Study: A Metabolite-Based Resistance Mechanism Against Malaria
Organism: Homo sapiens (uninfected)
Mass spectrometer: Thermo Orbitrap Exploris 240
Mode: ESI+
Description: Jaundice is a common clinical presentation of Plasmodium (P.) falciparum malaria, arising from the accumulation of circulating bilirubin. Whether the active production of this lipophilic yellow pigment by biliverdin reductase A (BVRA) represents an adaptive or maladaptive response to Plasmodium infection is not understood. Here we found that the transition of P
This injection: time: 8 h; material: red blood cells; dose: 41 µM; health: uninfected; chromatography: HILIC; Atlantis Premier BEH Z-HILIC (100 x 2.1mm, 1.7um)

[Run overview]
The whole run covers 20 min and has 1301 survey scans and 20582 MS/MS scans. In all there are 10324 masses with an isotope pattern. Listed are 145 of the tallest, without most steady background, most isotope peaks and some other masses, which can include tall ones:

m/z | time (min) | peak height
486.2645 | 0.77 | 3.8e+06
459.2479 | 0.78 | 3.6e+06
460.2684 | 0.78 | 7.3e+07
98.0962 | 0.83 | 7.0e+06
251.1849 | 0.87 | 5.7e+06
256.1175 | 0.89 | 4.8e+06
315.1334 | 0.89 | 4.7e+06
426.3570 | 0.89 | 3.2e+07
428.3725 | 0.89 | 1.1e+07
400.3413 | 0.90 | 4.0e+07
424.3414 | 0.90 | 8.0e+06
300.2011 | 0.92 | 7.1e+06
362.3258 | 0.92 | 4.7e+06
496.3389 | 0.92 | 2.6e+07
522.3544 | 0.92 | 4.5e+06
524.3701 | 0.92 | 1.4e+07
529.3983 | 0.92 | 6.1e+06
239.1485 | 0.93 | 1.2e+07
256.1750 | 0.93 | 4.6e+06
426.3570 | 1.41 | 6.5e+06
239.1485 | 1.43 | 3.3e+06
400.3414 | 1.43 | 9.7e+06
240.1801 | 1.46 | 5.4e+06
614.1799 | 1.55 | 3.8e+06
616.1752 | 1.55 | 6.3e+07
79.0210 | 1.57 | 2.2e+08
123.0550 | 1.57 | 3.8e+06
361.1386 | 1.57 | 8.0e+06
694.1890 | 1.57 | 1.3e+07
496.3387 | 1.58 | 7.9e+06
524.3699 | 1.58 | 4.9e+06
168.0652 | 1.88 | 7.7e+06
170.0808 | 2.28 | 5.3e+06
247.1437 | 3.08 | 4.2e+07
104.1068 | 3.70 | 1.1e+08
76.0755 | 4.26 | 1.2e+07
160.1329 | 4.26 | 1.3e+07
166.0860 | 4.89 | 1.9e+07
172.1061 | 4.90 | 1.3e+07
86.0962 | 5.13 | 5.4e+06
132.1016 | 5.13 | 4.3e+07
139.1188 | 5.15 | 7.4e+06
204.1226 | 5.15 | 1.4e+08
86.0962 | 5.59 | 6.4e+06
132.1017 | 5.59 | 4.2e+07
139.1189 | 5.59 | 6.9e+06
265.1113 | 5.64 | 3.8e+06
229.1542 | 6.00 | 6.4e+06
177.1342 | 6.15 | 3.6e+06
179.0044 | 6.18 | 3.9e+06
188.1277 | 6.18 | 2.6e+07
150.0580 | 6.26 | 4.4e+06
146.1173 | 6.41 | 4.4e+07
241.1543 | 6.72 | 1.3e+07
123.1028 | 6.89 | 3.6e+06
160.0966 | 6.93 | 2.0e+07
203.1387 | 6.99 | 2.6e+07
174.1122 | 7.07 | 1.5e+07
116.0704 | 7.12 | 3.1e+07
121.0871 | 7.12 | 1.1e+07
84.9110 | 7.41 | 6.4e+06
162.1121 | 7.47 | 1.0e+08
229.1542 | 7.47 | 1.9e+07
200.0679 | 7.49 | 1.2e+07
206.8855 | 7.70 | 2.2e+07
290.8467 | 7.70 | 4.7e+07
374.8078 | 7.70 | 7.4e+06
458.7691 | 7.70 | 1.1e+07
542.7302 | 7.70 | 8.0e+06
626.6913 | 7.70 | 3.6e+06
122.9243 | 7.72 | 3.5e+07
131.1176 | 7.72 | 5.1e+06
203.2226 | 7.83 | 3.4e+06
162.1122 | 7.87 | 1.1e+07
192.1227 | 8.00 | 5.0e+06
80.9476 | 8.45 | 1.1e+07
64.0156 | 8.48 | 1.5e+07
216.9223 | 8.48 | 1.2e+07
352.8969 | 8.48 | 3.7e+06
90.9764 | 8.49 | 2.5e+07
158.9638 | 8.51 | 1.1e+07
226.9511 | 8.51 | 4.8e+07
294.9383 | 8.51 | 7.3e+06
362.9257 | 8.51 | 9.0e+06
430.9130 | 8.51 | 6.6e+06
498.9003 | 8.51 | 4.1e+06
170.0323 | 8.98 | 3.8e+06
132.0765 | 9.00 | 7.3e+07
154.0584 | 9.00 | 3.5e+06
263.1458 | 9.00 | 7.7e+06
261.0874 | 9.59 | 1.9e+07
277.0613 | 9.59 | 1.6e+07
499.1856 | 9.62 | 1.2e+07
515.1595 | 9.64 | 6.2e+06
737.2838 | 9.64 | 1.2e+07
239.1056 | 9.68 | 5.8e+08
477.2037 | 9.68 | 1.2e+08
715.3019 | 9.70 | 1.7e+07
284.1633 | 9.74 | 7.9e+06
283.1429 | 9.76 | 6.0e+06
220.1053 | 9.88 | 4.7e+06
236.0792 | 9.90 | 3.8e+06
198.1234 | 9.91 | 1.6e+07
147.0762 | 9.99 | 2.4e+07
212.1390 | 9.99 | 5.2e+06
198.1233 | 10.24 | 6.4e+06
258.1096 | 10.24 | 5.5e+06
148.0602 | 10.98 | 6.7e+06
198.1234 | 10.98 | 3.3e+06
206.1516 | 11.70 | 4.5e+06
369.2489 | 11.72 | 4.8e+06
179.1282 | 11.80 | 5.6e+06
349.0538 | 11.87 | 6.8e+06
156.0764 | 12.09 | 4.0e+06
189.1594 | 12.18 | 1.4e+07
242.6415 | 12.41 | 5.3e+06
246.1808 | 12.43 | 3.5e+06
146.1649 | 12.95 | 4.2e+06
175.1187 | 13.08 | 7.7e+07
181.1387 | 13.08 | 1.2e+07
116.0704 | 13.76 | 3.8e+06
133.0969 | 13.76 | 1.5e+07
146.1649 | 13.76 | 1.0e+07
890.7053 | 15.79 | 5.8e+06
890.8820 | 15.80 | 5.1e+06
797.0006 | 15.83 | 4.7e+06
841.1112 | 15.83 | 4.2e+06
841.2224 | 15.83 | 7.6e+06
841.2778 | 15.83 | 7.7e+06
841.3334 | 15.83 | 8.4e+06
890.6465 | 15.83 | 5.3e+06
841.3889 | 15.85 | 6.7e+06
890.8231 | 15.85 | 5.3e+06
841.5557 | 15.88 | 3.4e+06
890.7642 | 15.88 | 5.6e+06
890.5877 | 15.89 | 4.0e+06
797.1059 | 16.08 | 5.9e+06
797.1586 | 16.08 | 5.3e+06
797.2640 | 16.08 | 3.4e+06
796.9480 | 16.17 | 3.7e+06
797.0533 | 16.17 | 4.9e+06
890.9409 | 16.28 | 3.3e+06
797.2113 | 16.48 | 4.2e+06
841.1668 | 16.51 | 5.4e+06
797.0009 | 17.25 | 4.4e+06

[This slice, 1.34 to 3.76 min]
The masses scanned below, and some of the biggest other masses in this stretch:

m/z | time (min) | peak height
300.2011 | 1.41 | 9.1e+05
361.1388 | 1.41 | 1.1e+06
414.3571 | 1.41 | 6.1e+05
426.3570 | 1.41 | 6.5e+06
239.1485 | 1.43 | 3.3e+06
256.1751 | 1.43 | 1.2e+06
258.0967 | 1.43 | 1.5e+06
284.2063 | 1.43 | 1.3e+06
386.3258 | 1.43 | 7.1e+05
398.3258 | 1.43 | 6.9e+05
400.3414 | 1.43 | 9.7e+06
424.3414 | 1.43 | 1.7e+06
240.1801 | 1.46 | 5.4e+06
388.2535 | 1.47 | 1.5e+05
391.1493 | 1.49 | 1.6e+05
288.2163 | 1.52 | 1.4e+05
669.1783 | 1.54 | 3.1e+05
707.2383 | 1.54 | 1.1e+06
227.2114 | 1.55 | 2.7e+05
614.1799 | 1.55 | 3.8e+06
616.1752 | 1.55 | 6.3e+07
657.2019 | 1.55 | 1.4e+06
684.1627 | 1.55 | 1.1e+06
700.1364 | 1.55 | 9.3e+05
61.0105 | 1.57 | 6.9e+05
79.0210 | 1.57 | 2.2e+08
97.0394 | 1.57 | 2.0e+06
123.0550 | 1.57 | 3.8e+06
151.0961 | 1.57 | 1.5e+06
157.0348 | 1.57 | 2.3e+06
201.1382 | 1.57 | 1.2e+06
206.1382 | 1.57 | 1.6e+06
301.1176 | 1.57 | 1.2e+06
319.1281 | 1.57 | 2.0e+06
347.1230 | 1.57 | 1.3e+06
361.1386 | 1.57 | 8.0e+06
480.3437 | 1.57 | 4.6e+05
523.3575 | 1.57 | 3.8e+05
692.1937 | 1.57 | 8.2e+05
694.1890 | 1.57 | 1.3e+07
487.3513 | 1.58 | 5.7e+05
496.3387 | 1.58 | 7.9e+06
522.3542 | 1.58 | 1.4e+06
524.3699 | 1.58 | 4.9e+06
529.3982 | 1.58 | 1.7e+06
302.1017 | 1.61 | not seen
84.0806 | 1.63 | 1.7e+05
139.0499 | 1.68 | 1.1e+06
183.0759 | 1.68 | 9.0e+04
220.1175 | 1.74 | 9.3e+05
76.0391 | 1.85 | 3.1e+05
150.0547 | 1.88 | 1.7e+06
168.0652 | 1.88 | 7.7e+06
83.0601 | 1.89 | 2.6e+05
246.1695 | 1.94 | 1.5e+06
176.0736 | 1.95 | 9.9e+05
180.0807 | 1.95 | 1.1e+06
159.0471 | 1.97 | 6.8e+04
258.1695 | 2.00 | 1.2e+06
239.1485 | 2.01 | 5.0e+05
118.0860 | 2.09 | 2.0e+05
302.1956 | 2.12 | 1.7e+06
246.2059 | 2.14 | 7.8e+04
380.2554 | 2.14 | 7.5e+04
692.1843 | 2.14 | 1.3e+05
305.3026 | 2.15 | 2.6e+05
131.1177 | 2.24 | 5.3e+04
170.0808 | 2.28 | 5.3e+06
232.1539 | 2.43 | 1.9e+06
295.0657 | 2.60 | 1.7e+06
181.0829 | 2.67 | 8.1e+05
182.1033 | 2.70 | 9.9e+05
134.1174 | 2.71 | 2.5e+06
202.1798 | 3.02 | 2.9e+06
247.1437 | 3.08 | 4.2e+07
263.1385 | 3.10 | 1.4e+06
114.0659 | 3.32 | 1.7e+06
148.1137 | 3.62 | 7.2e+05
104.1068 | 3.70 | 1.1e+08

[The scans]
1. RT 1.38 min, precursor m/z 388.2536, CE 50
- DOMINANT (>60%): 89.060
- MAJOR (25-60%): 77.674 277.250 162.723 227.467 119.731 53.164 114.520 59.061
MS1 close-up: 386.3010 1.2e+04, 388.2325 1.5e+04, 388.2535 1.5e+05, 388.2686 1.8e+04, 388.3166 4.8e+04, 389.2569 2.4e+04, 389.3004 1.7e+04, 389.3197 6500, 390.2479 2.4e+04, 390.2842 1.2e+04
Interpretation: Likely Octaethylene glycol, OCCOCCOCCOCCOCCOCCOCCOCCO (C16H34O9, [M+NH4]+). Much of the strong signal is not assigned to this ion.

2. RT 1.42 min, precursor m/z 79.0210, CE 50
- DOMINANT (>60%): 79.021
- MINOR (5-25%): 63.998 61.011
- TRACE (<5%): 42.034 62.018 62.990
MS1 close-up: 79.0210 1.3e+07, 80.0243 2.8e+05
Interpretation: Likely Dimethyl sulfoxide, C[S+](C)[O-] (C2H6OS, [M+H]+). Confidence 0.77.
Assigned peaks:
- m/z 61.011 C2H5S+ (H2O lost)
- m/z 79.021 C2H7OS+ (precursor)
Candidates for C2H6OS [M+H]+, with the chance of each:
- Dimethyl sulfoxide, C[S+](C)[O-] 0.77
- none of these 0.23

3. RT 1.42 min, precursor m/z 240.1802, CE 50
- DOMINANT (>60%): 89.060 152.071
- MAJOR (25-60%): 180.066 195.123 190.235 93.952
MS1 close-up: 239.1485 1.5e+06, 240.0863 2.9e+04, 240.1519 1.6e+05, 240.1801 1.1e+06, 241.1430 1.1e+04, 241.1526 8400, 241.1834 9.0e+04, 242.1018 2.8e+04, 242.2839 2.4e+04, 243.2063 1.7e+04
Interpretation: The ion is C10H26NO5+. This scan alone may not settle the call. Much of the strong signal is not assigned to this ion.

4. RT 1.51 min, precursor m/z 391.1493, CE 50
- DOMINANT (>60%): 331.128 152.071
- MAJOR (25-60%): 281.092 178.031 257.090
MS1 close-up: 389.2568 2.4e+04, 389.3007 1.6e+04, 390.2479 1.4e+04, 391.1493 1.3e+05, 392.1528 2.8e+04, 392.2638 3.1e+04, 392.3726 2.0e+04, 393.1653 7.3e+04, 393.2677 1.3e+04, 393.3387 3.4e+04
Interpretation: Best ion formula, uncertain: C19H23N2O7+. Confidence 0.71.
Assigned peaks:
- m/z 152.071 C8H10NO2+
- m/z 257.090 C11H15NO6+•
- m/z 281.092 C16H13N2O3+
- m/z 331.128 C17H19N2O5+ (C2H4O2 lost)

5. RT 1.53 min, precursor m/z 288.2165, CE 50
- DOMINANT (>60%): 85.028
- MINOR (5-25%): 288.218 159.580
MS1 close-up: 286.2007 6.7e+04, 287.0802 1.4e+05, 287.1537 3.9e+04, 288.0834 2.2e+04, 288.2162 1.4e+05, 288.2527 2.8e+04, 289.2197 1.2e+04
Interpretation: The ion is C15H30NO4+. Confidence 0.98. Likely class: Fatty Acyls. This scan alone may not settle the call.
Assigned peaks:
- m/z 85.028 C4H5O2+
- m/z 288.218 C15H30NO4+ (precursor)

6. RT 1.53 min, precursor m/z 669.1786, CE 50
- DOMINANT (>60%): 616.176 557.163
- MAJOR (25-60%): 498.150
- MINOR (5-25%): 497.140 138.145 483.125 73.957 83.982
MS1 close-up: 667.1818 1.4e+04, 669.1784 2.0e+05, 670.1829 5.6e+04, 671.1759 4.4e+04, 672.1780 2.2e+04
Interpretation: Tentative formulas, best first: C31H34NaO15+ 0.28. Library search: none.

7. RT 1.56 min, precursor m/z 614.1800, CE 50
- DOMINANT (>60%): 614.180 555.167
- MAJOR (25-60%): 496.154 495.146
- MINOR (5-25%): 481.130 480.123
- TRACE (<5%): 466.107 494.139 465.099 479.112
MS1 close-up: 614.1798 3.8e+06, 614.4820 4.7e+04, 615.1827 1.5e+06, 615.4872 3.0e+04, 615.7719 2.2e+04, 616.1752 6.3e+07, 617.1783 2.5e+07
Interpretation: [2M+NH4]+ of C11H14N4O4S; best candidate, uncertain: 5'-Methylthioinosine, CSCC1OC(n2cnc3c(=O)[nH]cnc32)C(O)C1O. Another ion of the same compound would help confirm this. Confidence 0.54.
Assigned peaks:
- m/z 480.123 C17H22N9O4S2+ (C5H10O4 lost)
- m/z 496.154 C18H26N9O4S2+ (C4H6O4 lost)
- m/z 614.180 C22H32N9O8S2+ (precursor)

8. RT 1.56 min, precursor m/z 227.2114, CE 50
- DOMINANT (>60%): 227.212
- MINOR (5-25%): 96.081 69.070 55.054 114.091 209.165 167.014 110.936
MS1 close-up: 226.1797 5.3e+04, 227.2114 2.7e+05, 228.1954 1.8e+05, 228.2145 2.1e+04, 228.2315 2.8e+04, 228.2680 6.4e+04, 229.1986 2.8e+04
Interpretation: Best ion formula, uncertain: C13H27N2O+. Confidence 0.87.
Assigned peaks:
- m/z 55.054 C4H7+ (C9H20N2O lost)
- m/z 69.070 C5H9+ (C8H18N2O lost)
- m/z 96.081 C6H10N+ (C7H17NO lost)
- m/z 114.091 C6H12NO+ (C7H15N lost)
- m/z 227.212 C13H27N2O+ (precursor)

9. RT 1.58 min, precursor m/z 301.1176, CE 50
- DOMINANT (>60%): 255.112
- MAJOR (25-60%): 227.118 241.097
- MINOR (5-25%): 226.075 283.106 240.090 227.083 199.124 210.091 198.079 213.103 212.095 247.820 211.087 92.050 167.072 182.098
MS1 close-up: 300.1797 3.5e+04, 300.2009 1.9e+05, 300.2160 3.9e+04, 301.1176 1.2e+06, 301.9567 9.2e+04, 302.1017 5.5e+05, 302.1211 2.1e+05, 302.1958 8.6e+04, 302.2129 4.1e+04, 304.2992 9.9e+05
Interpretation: Ion C16H17N2O4+, likely [M+H]+ of C16H16N2O4; structure open. Confidence 0.90.
Assigned peaks:
- m/z 92.050 C6H6N+
- m/z 210.091 C14H12NO+ (C2H5NO3 lost)
- m/z 211.087 C13H11N2O+ (C3H6O3 lost)
- m/z 213.103 C13H13N2O+ (C3H4O3 lost)
- m/z 227.118 C14H15N2O+ (C2H2O3 lost)
- m/z 240.090 C14H12N2O2+•
- m/z 241.097 C14H13N2O2+ (C2H4O2 lost)
- m/z 255.112 C15H15N2O2+ (CH2O2 lost)

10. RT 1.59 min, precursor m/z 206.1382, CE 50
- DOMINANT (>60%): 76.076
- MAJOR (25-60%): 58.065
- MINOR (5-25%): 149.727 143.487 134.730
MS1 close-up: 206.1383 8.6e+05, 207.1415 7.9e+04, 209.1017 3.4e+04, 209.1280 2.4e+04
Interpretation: The ion is C9H20NO4+. This scan alone may not settle the call. Confidence 0.95.
Assigned peaks:
- m/z 58.065 C3H8N+ (C6H12O4 lost)
- m/z 76.076 C3H10NO+ (C6H10O3 lost)
Candidates for C9H19NO4 [M+H]+, with the chance of each:
- Dexpanthenol, CC(C)(CO)C(O)C(=O)NCCCO 0.32
- none of these 0.68

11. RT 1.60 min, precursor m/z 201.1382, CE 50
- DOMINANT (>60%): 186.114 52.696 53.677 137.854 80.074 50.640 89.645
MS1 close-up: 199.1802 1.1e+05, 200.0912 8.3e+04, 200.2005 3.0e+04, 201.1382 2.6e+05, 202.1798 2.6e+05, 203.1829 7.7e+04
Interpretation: Best ion formula, uncertain: C13H17N2+. Much of the strong signal is not assigned to this ion.

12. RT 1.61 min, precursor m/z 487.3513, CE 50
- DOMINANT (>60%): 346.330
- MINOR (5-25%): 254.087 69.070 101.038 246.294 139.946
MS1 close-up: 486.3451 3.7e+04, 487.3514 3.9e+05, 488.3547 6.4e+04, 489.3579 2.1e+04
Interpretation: Small ions: 101.038 C8H5+, 69.070 C5H9+. Tentative formulas, best first: C29H47N2O4+ 0.10. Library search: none.

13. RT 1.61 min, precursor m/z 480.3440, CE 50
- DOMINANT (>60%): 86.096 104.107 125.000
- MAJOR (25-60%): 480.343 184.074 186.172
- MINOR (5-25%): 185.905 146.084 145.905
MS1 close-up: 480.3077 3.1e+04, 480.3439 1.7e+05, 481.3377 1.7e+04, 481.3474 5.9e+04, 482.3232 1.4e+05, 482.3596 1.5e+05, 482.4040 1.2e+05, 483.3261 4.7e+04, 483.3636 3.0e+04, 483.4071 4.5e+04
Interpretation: Ion C24H51NO6P+, likely [M+H]+ of C24H50NO6P; structure open. Confidence 0.78. Likely class: Glycerophospholipids.
Assigned peaks:
- m/z 86.096 C5H12N+
- m/z 104.107 C5H14NO+
- m/z 125.000 C2H6O4P+
- m/z 184.074 C5H15NO4P+
- m/z 480.343 C24H51NO6P+ (precursor)

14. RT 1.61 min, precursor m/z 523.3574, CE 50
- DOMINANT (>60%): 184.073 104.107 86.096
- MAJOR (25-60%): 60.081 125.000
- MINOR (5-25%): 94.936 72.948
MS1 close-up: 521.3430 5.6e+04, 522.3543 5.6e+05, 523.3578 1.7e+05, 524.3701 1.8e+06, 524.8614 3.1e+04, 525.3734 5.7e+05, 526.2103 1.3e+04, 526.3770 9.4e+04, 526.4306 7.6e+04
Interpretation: The ion is C26H53NO7P+. Confidence 0.98. Likely class: Glycerophospholipids. The selected precursor is its M+1 isotope peak.

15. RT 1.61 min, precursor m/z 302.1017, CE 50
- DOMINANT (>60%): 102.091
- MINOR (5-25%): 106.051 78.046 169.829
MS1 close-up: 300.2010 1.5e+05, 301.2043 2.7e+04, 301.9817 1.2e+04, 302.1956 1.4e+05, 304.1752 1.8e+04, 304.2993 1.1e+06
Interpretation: Best ion formula, uncertain: C16H16NO5+. This scan alone may not settle the call.

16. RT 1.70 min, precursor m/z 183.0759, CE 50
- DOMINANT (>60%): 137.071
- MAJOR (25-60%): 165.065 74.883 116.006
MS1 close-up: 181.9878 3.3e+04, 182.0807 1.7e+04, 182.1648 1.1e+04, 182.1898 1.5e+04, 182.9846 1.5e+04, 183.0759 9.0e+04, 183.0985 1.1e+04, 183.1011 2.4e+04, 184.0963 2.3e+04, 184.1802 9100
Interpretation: Ion C8H11N2O3+, likely [M+H]+ of C8H10N2O3; structure open. Confidence 0.78.
Assigned peaks:
- m/z 137.071 C7H9N2O+ (CH2O2 lost)
- m/z 165.065 C8H9N2O2+ (H2O lost)

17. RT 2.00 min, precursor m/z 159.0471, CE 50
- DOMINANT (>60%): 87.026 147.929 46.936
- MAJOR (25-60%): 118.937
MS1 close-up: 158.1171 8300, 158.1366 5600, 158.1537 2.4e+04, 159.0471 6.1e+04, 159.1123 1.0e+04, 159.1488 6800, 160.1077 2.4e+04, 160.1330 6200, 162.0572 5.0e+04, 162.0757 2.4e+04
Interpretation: Best ion formula, uncertain: C7H11O2S+. Much of the strong signal is not assigned to this ion.

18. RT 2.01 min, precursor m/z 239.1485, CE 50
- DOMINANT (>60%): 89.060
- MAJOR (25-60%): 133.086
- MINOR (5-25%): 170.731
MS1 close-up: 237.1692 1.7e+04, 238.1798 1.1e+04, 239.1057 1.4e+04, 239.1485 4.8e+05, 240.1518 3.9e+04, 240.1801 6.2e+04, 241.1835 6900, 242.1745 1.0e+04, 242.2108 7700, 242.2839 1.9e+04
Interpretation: The ion is C10H23O6+. This scan alone may not settle the call. Confidence 0.97.
Assigned peaks:
- m/z 89.060 C4H9O2+ (C6H14O4 lost)
- m/z 133.086 C6H13O3+ (C4H10O3 lost)
Candidates for C10H22O6 [M+H]+, with the chance of each:
- pentaethylene glycol, OCCOCCOCCOCCOCCO 0.38
- none of these 0.62

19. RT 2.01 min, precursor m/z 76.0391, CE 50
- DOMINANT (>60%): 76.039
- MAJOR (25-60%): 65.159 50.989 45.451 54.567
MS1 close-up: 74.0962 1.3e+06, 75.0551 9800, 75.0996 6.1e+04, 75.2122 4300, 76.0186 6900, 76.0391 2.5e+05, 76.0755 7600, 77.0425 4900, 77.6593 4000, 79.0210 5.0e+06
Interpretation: Best ion formula, uncertain: C2H6NO2+. This scan alone may not settle the call. Much of the strong signal is not assigned to this ion.

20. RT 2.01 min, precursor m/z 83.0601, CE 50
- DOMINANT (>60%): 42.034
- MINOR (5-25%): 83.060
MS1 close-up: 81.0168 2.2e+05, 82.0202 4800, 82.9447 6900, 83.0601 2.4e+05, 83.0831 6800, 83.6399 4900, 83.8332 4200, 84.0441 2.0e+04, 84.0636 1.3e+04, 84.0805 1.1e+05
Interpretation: The ion is C4H7N2+. This scan alone may not settle the call. Confidence 0.98.
Assigned peaks:
- m/z 42.034 C2H4N+ (C2H3N lost)
- m/z 83.060 C4H7N2+ (precursor)

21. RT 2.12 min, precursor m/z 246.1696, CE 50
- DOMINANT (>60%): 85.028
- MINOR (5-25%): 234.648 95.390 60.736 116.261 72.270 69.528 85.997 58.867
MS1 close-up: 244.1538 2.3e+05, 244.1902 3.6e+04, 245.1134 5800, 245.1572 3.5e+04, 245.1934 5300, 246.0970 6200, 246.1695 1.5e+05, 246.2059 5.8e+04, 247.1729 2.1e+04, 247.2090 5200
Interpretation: The ion is C12H24NO4+. This scan alone may not settle the call. Confidence 0.97.
Assigned peaks:
- m/z 85.028 C4H5O2+ (C8H19NO2 lost)

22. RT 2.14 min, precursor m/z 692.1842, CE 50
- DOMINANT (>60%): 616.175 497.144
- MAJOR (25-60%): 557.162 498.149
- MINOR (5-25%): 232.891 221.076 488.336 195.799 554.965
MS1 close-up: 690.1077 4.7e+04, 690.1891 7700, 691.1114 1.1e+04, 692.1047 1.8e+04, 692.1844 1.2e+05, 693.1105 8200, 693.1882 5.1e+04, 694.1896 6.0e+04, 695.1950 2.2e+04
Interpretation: Tentative formulas, best first: C31H35ClN3O13+ 0.15. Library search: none.

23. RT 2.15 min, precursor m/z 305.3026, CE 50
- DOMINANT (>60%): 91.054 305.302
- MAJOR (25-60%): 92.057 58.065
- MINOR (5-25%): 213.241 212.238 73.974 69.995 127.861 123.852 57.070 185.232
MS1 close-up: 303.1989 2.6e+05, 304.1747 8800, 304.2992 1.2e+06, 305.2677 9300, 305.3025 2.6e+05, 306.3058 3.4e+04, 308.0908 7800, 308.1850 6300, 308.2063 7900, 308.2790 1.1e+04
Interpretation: [M]+ of C21H38N: Benzododecinium, CCCCCCCCCCCC[N+](C)(C)Cc1ccccc1, or an isomer much like it. Confidence 0.90. Likely class: Benzene and substituted derivatives. The selected precursor is its M+1 isotope peak.

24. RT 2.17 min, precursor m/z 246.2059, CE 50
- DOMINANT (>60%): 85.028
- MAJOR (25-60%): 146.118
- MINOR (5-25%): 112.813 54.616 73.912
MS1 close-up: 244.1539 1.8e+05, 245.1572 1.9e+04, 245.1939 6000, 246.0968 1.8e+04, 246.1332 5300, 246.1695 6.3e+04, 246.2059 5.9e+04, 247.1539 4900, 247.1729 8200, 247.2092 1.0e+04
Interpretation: Best ion formula, uncertain: C13H28NO3+. Confidence 0.51. The spectrum may be mixed.
Assigned peaks:
- m/z 85.028 C4H5O2+
- m/z 146.118 C7H16NO2+ (C6H12O lost)

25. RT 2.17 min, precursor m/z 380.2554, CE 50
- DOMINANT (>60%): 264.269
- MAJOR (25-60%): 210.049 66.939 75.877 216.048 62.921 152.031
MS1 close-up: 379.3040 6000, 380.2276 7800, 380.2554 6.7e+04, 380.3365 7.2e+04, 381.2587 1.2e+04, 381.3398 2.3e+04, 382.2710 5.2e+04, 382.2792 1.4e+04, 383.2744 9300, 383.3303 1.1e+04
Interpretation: Best ion formula, uncertain: C18H39NO5P+. Much of the strong signal is not assigned to this ion. The spectrum may be mixed.

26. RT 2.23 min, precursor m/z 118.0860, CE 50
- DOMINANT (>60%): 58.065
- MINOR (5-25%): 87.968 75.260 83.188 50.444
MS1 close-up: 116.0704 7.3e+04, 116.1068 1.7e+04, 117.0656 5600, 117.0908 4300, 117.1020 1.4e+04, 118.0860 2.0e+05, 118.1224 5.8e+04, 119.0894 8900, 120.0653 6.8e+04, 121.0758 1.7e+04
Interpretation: The ion is C5H12NO2+. This scan alone may not settle the call. Confidence 0.98.
Assigned peaks:
- m/z 58.065 C3H8N+ (C2H4O2 lost)

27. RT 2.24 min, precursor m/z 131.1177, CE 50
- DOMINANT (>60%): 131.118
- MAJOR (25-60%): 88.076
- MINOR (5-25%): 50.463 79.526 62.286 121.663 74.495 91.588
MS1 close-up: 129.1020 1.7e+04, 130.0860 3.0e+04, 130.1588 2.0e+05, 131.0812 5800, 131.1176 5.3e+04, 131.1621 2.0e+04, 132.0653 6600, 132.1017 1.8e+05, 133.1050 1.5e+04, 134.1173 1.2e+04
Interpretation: The ion is C6H15N2O+. This scan alone may not settle the call.

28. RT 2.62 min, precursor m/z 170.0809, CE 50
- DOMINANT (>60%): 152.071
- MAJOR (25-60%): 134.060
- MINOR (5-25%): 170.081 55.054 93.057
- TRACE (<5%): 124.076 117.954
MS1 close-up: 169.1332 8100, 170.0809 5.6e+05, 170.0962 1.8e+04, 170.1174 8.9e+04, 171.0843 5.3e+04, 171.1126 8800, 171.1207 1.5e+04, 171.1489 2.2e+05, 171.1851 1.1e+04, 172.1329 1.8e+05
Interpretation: Likely pyridoxine, Cc1ncc(CO)c(CO)c1O (C8H11NO3, [M+H]+). Confidence 0.90. Likely class: Pyridines and derivatives.
Assigned peaks:
- m/z 55.054 C4H7+ (C4H5NO3 lost)
- m/z 124.076 C7H10NO+ (CH2O2 lost)
- m/z 134.060 C8H8NO+ (2 H2O lost)
- m/z 152.071 C8H10NO2+ (H2O lost)
- m/z 170.081 C8H12NO3+ (precursor)
Candidates for C8H11NO3 [M+H]+, with the chance of each:
- pyridoxine, Cc1ncc(CO)c(CO)c1O 0.90
- none of these 0.10

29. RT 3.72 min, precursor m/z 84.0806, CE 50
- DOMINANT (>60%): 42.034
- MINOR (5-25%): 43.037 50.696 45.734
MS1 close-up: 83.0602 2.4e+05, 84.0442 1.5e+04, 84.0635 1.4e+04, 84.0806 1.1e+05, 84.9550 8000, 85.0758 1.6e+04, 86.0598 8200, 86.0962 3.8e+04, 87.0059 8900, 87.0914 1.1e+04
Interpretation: The ion is C5H10N+. May be an in-source fragment. Confidence 0.98.
Assigned peaks:
- m/z 42.034 C2H4N+ (C3H6 lost)

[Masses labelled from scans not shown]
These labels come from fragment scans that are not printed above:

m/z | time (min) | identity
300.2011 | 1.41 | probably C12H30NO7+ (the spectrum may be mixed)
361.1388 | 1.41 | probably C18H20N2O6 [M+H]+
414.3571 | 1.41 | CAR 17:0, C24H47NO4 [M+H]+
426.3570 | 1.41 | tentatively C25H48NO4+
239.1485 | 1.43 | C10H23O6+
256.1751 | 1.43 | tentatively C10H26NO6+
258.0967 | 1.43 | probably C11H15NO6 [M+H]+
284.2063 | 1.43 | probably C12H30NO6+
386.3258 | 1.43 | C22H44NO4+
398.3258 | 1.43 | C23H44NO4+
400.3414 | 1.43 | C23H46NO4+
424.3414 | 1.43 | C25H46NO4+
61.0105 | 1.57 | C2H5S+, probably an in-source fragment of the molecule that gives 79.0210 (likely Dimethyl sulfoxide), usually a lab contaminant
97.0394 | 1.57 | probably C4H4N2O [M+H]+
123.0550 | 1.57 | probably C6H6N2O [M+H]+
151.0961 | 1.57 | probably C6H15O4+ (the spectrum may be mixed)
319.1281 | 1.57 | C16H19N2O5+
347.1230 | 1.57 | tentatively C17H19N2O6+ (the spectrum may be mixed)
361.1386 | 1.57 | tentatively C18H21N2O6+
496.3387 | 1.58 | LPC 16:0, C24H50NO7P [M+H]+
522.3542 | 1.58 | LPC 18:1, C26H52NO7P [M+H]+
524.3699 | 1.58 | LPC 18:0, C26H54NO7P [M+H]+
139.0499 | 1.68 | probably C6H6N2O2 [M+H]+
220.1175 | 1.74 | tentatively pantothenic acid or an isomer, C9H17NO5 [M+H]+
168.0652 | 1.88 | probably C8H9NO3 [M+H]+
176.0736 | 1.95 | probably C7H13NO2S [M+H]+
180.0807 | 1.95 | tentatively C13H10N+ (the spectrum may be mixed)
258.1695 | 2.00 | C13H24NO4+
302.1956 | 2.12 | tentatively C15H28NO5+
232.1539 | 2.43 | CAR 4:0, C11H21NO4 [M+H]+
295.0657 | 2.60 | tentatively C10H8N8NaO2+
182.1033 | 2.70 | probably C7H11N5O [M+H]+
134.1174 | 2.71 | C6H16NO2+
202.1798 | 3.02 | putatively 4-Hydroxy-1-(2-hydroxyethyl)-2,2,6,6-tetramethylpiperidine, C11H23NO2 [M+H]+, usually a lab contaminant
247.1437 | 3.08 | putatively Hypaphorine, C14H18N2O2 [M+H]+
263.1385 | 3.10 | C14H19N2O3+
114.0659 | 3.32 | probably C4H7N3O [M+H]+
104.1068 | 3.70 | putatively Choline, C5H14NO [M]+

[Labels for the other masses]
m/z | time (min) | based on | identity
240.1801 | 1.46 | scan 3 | probably C10H26NO5+ (the spectrum may be mixed)
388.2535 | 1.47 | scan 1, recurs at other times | likely Octaethylene glycol, C16H34O9 [M+NH4]+ (the spectrum may be mixed), usually a lab contaminant (perhaps background, or a peak's tail)
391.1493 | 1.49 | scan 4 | tentatively C19H23N2O7+
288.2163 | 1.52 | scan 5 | probably C15H30NO4+
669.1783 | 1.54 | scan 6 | no label
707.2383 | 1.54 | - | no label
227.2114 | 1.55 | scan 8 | tentatively C13H27N2O+
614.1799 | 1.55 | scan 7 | tentatively 5'-Methylthioinosine, C11H14N4O4S [2M+NH4]+
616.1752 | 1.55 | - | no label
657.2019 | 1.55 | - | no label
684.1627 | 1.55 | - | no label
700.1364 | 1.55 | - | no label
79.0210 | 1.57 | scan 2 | likely Dimethyl sulfoxide, C2H6OS [M+H]+, usually a lab contaminant
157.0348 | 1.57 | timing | probably [2M+H]+ of the molecule that gives 79.0210 (likely Dimethyl sulfoxide), usually a lab contaminant
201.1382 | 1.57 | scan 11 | tentatively C13H17N2+ (the spectrum may be mixed)
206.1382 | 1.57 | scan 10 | probably C9H20NO4+
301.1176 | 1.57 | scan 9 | probably C16H16N2O4 [M+H]+
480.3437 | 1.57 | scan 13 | probably C24H50NO6P [M+H]+
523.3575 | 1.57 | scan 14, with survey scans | probably an isotope peak of 522.3542
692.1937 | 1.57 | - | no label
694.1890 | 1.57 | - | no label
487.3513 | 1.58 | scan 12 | no label
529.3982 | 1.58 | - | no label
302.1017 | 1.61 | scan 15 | tentatively C16H16NO5+ (not in the survey scan, so doubtful)
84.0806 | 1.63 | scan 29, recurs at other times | C5H10N+ (perhaps background, or a peak's tail)
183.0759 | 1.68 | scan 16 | probably C8H10N2O3 [M+H]+
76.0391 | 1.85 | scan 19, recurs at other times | tentatively C2H6NO2+ (the spectrum may be mixed) (perhaps background, or a peak's tail)
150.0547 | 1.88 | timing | probably [M+H-H2O]+ of the molecule that gives 168.0652 (C8H9NO3)
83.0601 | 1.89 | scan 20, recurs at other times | probably C4H7N2+ (perhaps background, or a peak's tail)
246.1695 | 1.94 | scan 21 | probably C12H24NO4+
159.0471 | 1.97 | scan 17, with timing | probably [M+H-NH3]+ of the molecule that gives 176.0736 (C7H13NO2S)
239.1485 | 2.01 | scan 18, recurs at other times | probably C10H23O6+ (perhaps background, or a peak's tail)
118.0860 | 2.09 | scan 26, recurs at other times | probably C5H12NO2+ (perhaps background, or a peak's tail)
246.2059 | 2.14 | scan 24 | tentatively C13H28NO3+ (the spectrum may be mixed)
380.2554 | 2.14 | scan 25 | tentatively C18H39NO5P+ (the spectrum may be mixed)
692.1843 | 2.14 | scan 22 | no label
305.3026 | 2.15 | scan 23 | perhaps an isotope peak of C21H38N+
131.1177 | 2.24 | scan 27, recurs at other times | probably C6H15N2O+ (perhaps background, or a peak's tail)
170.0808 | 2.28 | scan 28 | likely pyridoxine, C8H11NO3 [M+H]+
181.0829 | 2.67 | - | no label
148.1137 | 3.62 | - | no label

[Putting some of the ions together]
- At 1.57 min, 3 masses probably come from one molecule, likely Dimethyl sulfoxide (C2H6OS), usually a lab contaminant: 79.0210 [M+H]+, 157.0348 [2M+H]+ and 61.0105 fragment.
- At 1.88 min, 2 masses probably come from one molecule, C8H9NO3: 168.0652 [M+H]+ and 150.0547 [M+H-H2O]+.
- At 1.95 min, 2 masses probably come from one molecule, C7H13NO2S: 176.0736 [M+H]+ and 159.0471 [M+H-NH3]+.